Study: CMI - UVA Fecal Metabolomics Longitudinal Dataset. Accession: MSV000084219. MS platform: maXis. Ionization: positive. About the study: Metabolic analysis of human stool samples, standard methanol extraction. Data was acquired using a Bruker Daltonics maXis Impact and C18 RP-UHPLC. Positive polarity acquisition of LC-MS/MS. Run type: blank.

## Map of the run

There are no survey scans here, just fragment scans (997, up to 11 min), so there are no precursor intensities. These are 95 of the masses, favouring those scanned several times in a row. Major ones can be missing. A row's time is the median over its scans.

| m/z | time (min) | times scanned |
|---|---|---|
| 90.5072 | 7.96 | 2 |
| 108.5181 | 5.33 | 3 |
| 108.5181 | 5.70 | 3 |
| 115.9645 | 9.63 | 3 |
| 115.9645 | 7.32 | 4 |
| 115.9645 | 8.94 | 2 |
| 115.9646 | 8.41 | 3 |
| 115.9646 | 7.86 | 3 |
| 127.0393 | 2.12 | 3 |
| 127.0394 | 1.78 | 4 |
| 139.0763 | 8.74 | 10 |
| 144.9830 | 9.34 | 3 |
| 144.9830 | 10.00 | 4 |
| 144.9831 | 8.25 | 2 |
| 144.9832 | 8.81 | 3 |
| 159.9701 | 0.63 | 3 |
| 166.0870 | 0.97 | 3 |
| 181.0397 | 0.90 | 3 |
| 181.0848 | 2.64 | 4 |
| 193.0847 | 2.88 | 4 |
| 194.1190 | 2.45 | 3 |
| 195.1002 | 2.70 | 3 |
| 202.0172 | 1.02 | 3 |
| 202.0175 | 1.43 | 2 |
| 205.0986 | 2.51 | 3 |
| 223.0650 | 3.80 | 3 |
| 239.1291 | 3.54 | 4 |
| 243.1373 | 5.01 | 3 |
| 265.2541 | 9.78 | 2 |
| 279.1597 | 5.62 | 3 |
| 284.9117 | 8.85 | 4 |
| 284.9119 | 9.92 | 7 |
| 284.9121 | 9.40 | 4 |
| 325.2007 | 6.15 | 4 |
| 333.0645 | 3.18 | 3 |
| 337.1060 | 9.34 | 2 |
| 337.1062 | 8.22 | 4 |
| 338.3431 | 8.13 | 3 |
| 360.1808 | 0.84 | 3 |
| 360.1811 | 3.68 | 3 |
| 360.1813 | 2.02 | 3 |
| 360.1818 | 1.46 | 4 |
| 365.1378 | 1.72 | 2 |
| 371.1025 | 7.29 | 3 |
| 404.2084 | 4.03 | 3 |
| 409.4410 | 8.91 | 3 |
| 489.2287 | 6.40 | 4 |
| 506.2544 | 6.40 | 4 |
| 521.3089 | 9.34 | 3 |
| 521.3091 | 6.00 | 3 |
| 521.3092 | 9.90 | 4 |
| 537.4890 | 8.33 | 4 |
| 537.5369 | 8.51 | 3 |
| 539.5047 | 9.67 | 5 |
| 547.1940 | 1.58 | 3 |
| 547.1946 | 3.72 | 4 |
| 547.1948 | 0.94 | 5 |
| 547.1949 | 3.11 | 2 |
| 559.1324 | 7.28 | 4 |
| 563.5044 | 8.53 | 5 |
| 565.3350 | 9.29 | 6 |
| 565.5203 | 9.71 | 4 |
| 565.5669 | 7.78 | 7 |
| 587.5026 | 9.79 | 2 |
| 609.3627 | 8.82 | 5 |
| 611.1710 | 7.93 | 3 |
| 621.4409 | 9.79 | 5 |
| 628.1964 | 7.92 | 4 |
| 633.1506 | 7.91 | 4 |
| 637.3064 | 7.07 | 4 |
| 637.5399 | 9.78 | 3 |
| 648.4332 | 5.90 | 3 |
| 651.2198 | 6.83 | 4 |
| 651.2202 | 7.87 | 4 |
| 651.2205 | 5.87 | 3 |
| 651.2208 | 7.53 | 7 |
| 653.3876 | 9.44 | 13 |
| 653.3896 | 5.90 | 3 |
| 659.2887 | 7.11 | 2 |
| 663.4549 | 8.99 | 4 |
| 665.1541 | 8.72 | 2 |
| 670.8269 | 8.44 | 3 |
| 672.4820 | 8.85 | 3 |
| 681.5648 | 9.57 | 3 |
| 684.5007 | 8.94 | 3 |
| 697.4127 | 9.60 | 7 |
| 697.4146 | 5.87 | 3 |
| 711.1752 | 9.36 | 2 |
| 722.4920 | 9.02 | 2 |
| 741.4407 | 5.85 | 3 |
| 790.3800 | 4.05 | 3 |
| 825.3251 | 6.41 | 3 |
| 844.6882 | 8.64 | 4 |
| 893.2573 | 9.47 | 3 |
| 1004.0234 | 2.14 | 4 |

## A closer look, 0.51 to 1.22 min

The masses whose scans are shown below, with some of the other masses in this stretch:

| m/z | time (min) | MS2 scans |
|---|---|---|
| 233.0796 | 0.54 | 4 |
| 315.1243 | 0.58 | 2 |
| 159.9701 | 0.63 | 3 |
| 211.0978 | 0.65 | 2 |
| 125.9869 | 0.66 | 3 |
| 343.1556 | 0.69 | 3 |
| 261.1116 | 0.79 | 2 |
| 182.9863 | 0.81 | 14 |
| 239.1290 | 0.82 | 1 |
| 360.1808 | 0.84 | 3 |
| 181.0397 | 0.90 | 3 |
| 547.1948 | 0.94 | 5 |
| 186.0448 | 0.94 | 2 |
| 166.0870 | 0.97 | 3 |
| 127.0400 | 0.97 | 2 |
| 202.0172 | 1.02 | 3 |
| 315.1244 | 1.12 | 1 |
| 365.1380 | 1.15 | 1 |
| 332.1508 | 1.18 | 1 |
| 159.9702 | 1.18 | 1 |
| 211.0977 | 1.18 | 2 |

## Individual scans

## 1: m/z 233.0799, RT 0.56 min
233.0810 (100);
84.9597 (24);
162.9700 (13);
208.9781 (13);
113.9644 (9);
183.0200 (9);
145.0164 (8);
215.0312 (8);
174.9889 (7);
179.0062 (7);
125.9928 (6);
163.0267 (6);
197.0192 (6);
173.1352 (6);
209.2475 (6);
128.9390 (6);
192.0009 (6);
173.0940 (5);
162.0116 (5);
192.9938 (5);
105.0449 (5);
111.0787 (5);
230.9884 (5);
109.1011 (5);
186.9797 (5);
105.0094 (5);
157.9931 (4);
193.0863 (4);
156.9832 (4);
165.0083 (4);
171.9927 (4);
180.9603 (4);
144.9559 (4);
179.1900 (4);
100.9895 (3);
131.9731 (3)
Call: Small ions: 109.1011 C8H13+, 105.0449 C6H5N2+.

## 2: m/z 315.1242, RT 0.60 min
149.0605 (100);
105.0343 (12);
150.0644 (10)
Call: Likely Diethylene glycol dibenzoate, O=C(OCCOCCOC(=O)c1ccccc1)c1ccccc1 (C18H18O5, [M+H]+).
Structure candidates for C18H18O5 [M+H]+, most likely first: Diethylene glycol dibenzoate, O=C(OCCOCCOC(=O)c1ccccc1)c1ccccc1: 84%; none of these: 16%
Peak formulas, by exact mass: m/z 149.0605 C9H9O2+ (*CCOC(=O)c1ccccc1); m/z 105.0343 C7H5O+ benzoyl

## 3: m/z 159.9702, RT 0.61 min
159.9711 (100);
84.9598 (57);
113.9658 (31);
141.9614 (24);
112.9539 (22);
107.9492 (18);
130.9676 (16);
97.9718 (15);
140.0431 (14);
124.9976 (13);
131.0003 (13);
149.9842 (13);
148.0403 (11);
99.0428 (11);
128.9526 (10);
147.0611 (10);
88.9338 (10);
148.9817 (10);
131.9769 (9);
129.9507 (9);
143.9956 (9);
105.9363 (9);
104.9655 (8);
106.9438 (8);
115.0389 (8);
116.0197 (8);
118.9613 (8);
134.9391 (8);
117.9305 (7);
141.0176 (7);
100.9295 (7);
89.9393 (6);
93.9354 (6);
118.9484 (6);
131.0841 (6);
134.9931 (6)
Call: Tentative composition C4H2NO4S+. This scan alone may not settle the call. Some main peaks are unassigned, so the spectrum may be mixed.

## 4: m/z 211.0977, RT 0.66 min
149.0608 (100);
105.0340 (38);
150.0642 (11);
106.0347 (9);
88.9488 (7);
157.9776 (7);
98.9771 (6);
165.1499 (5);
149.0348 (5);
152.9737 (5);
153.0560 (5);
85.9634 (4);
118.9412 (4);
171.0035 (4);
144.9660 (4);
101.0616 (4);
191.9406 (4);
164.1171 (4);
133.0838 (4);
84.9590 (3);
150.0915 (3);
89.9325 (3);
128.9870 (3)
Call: Composition C11H15O4+; not identified further. This scan alone may not settle the call.

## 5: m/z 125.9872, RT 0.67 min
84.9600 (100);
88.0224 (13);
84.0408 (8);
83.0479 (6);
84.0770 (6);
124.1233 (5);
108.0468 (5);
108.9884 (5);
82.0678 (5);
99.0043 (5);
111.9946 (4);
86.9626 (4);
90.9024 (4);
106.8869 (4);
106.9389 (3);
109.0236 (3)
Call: Likely inorganic or metal-containing ion.

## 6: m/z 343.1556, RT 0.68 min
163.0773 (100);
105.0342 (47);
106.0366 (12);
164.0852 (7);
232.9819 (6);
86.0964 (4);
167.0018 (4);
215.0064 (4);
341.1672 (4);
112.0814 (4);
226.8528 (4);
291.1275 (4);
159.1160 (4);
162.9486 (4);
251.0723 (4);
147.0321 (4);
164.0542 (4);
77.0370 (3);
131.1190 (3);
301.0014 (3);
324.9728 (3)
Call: Composition C20H23O5+; not identified further. This scan alone may not settle the call. Some main peaks are unassigned, so the spectrum may be mixed.

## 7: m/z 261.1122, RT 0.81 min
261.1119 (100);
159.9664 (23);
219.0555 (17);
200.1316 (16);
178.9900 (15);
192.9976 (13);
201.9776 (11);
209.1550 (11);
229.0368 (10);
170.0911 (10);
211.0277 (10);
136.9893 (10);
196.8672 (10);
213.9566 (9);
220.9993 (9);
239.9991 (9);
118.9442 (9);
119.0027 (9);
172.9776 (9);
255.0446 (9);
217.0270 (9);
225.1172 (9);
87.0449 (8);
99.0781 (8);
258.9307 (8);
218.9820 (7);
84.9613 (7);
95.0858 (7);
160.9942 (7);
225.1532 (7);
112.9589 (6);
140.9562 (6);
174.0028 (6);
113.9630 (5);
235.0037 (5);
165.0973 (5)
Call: Small ions: 95.0858 C7H11+, 87.0449 C4H7O2+.

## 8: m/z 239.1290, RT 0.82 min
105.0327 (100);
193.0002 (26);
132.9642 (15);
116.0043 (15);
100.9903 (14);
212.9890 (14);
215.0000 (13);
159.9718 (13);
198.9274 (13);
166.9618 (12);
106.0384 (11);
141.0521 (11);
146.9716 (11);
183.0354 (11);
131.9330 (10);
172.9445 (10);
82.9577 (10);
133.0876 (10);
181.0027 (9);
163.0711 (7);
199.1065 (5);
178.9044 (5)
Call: Composition C13H19O4+; not identified further. This scan alone may not settle the call. Some main peaks are unassigned, so the spectrum may be mixed.

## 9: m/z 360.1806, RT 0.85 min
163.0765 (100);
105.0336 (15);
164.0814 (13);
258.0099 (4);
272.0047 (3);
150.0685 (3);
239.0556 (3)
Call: Composition C20H26NO5+; not identified further. This scan alone may not settle the call.

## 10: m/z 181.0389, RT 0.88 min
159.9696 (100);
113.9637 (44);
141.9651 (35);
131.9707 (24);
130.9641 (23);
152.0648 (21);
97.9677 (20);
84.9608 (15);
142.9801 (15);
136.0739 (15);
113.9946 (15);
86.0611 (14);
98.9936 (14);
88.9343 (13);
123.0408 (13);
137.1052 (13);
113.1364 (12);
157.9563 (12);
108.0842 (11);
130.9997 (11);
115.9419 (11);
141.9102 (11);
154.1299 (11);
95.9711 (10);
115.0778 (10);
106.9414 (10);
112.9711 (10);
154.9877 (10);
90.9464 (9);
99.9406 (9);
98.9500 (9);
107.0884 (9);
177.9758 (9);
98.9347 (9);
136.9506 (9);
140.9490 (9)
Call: Likely inorganic or metal-containing ion. This scan alone may not settle the call.

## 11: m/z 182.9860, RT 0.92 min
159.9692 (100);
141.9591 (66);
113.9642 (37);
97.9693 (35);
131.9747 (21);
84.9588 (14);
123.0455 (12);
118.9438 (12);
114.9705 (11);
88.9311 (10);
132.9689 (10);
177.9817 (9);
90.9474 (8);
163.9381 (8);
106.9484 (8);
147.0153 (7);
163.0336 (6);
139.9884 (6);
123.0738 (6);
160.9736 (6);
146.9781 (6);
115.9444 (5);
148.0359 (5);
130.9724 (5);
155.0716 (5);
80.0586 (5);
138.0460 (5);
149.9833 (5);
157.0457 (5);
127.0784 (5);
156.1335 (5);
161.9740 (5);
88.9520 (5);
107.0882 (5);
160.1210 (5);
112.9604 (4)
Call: Likely inorganic or metal-containing ion.

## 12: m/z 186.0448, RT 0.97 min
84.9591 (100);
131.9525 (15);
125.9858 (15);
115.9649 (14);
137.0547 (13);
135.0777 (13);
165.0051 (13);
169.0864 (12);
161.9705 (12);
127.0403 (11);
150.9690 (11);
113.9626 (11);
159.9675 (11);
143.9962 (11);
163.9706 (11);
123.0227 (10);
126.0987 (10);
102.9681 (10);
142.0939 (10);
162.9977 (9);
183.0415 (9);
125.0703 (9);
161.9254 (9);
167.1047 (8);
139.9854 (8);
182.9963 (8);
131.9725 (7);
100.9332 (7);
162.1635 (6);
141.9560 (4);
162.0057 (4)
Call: Likely inorganic or metal-containing ion. This scan alone may not settle the call.

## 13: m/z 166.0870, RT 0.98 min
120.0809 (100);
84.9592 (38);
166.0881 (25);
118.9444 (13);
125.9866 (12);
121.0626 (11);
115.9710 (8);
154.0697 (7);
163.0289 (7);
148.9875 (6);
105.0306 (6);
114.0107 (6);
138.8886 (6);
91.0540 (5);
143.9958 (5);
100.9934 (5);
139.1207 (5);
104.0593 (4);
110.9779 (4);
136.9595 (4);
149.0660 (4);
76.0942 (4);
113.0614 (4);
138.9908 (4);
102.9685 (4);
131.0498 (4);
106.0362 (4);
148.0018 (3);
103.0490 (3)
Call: C9H12NO2+; most likely C9H11NO2 as [M+H]+. No structure assigned.
Peak formulas, by exact mass: m/z 166.0881 C9H12NO2+ (precursor); m/z 120.0809 C8H10N+; m/z 91.0540 C7H7+

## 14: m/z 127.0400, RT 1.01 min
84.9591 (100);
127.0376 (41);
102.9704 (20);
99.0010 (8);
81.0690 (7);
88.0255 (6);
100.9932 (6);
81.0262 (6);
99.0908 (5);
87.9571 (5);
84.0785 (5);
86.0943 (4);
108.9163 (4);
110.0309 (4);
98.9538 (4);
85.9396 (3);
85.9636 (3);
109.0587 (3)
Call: Tentative composition C6H7O3+. This scan alone may not settle the call. Some main peaks are unassigned, so the spectrum may be mixed.

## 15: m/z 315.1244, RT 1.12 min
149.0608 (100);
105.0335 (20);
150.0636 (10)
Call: Likely Diethylene glycol dibenzoate, O=C(OCCOCCOC(=O)c1ccccc1)c1ccccc1 (C18H18O5, [M+H]+).
Structure candidates for C18H18O5 [M+H]+, most likely first: Diethylene glycol dibenzoate, O=C(OCCOCCOC(=O)c1ccccc1)c1ccccc1: 84%; none of these: 16%
Peak formulas, by exact mass: m/z 149.0608 C9H9O2+ (*CCOC(=O)c1ccccc1); m/z 105.0335 C7H5O+ benzoyl

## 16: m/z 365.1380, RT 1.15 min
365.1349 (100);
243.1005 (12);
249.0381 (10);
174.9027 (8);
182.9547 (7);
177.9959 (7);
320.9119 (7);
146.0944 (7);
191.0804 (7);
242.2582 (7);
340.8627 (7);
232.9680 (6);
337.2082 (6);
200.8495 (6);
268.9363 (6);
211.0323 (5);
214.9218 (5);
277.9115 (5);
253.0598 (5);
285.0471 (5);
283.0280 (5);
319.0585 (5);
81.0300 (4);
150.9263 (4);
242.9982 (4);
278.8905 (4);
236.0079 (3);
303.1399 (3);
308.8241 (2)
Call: Tentative composition C20H22NaO5+. This scan alone may not settle the call.

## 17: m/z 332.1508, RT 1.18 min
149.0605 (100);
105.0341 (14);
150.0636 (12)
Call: Likely Diethylene glycol dibenzoate, O=C(OCCOCCOC(=O)c1ccccc1)c1ccccc1 (C18H18O5, [M+NH4]+). This scan alone may not settle the call.
Structure candidates for C18H18O5 [M+NH4]+, most likely first: Diethylene glycol dibenzoate, O=C(OCCOCCOC(=O)c1ccccc1)c1ccccc1: 87%; none of these: 13%
Peak formulas, by exact mass: m/z 149.0605 C9H9O2+ (*CCOC(=O)c1ccccc1); m/z 105.0341 C7H5O+ benzoyl

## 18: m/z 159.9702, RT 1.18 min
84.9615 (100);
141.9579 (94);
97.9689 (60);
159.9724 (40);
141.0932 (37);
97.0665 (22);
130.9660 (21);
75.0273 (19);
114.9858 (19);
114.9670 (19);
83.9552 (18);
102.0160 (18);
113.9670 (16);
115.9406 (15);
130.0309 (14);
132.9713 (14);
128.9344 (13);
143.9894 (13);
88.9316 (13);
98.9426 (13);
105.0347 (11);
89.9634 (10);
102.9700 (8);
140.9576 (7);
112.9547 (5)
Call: Tentative composition C4H2NO4S+. Some main peaks are unassigned, so the spectrum may be mixed.

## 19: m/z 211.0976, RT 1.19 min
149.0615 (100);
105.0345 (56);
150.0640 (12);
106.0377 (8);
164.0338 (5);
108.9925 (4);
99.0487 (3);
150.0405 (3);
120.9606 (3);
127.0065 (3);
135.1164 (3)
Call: Composition C11H15O4+; not identified further. This scan alone may not settle the call. Some main peaks are unassigned, so the spectrum may be mixed.

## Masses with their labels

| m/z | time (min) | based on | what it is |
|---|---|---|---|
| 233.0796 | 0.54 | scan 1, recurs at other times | unassigned (perhaps background, or a peak's tail) |
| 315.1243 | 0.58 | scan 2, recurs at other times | likely Diethylene glycol dibenzoate, C18H18O5 [M+H]+, usually a lab contaminant (perhaps background, or a peak's tail) |
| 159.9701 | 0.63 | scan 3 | tentatively C4H2NO4S+ (the spectrum may be mixed) |
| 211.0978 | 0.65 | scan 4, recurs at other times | probably C11H15O4+ (perhaps background, or a peak's tail) |
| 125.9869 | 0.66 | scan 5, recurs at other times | probably an inorganic or metal-containing ion (perhaps background, or a peak's tail) |
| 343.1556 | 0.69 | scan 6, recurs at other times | probably C20H23O5+ (the spectrum may be mixed) (perhaps background, or a peak's tail) |
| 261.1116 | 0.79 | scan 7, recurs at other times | unassigned (perhaps background, or a peak's tail) |
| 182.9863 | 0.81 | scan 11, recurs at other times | probably an inorganic or metal-containing ion (perhaps background, or a peak's tail) |
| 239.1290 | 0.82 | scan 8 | probably C13H19O4+ (the spectrum may be mixed) |
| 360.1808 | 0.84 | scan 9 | probably C20H26NO5+ |
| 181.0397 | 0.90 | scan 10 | probably an inorganic or metal-containing ion |
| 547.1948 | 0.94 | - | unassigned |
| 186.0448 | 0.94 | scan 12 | probably an inorganic or metal-containing ion |
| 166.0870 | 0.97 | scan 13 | probably C9H11NO2 [M+H]+ |
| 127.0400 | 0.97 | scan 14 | tentatively C6H7O3+ (the spectrum may be mixed) |
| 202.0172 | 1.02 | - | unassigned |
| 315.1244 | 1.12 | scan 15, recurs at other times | likely Diethylene glycol dibenzoate, C18H18O5 [M+H]+, usually a lab contaminant (perhaps background, or a peak's tail) |
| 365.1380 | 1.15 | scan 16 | tentatively C20H22NaO5+ |
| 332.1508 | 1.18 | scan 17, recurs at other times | likely Diethylene glycol dibenzoate, C18H18O5 [M+NH4]+, usually a lab contaminant (perhaps background, or a peak's tail) |
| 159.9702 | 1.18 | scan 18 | tentatively C4H2NO4S+ (the spectrum may be mixed) |
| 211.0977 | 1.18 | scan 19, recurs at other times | probably C11H15O4+ (the spectrum may be mixed) (perhaps background, or a peak's tail) |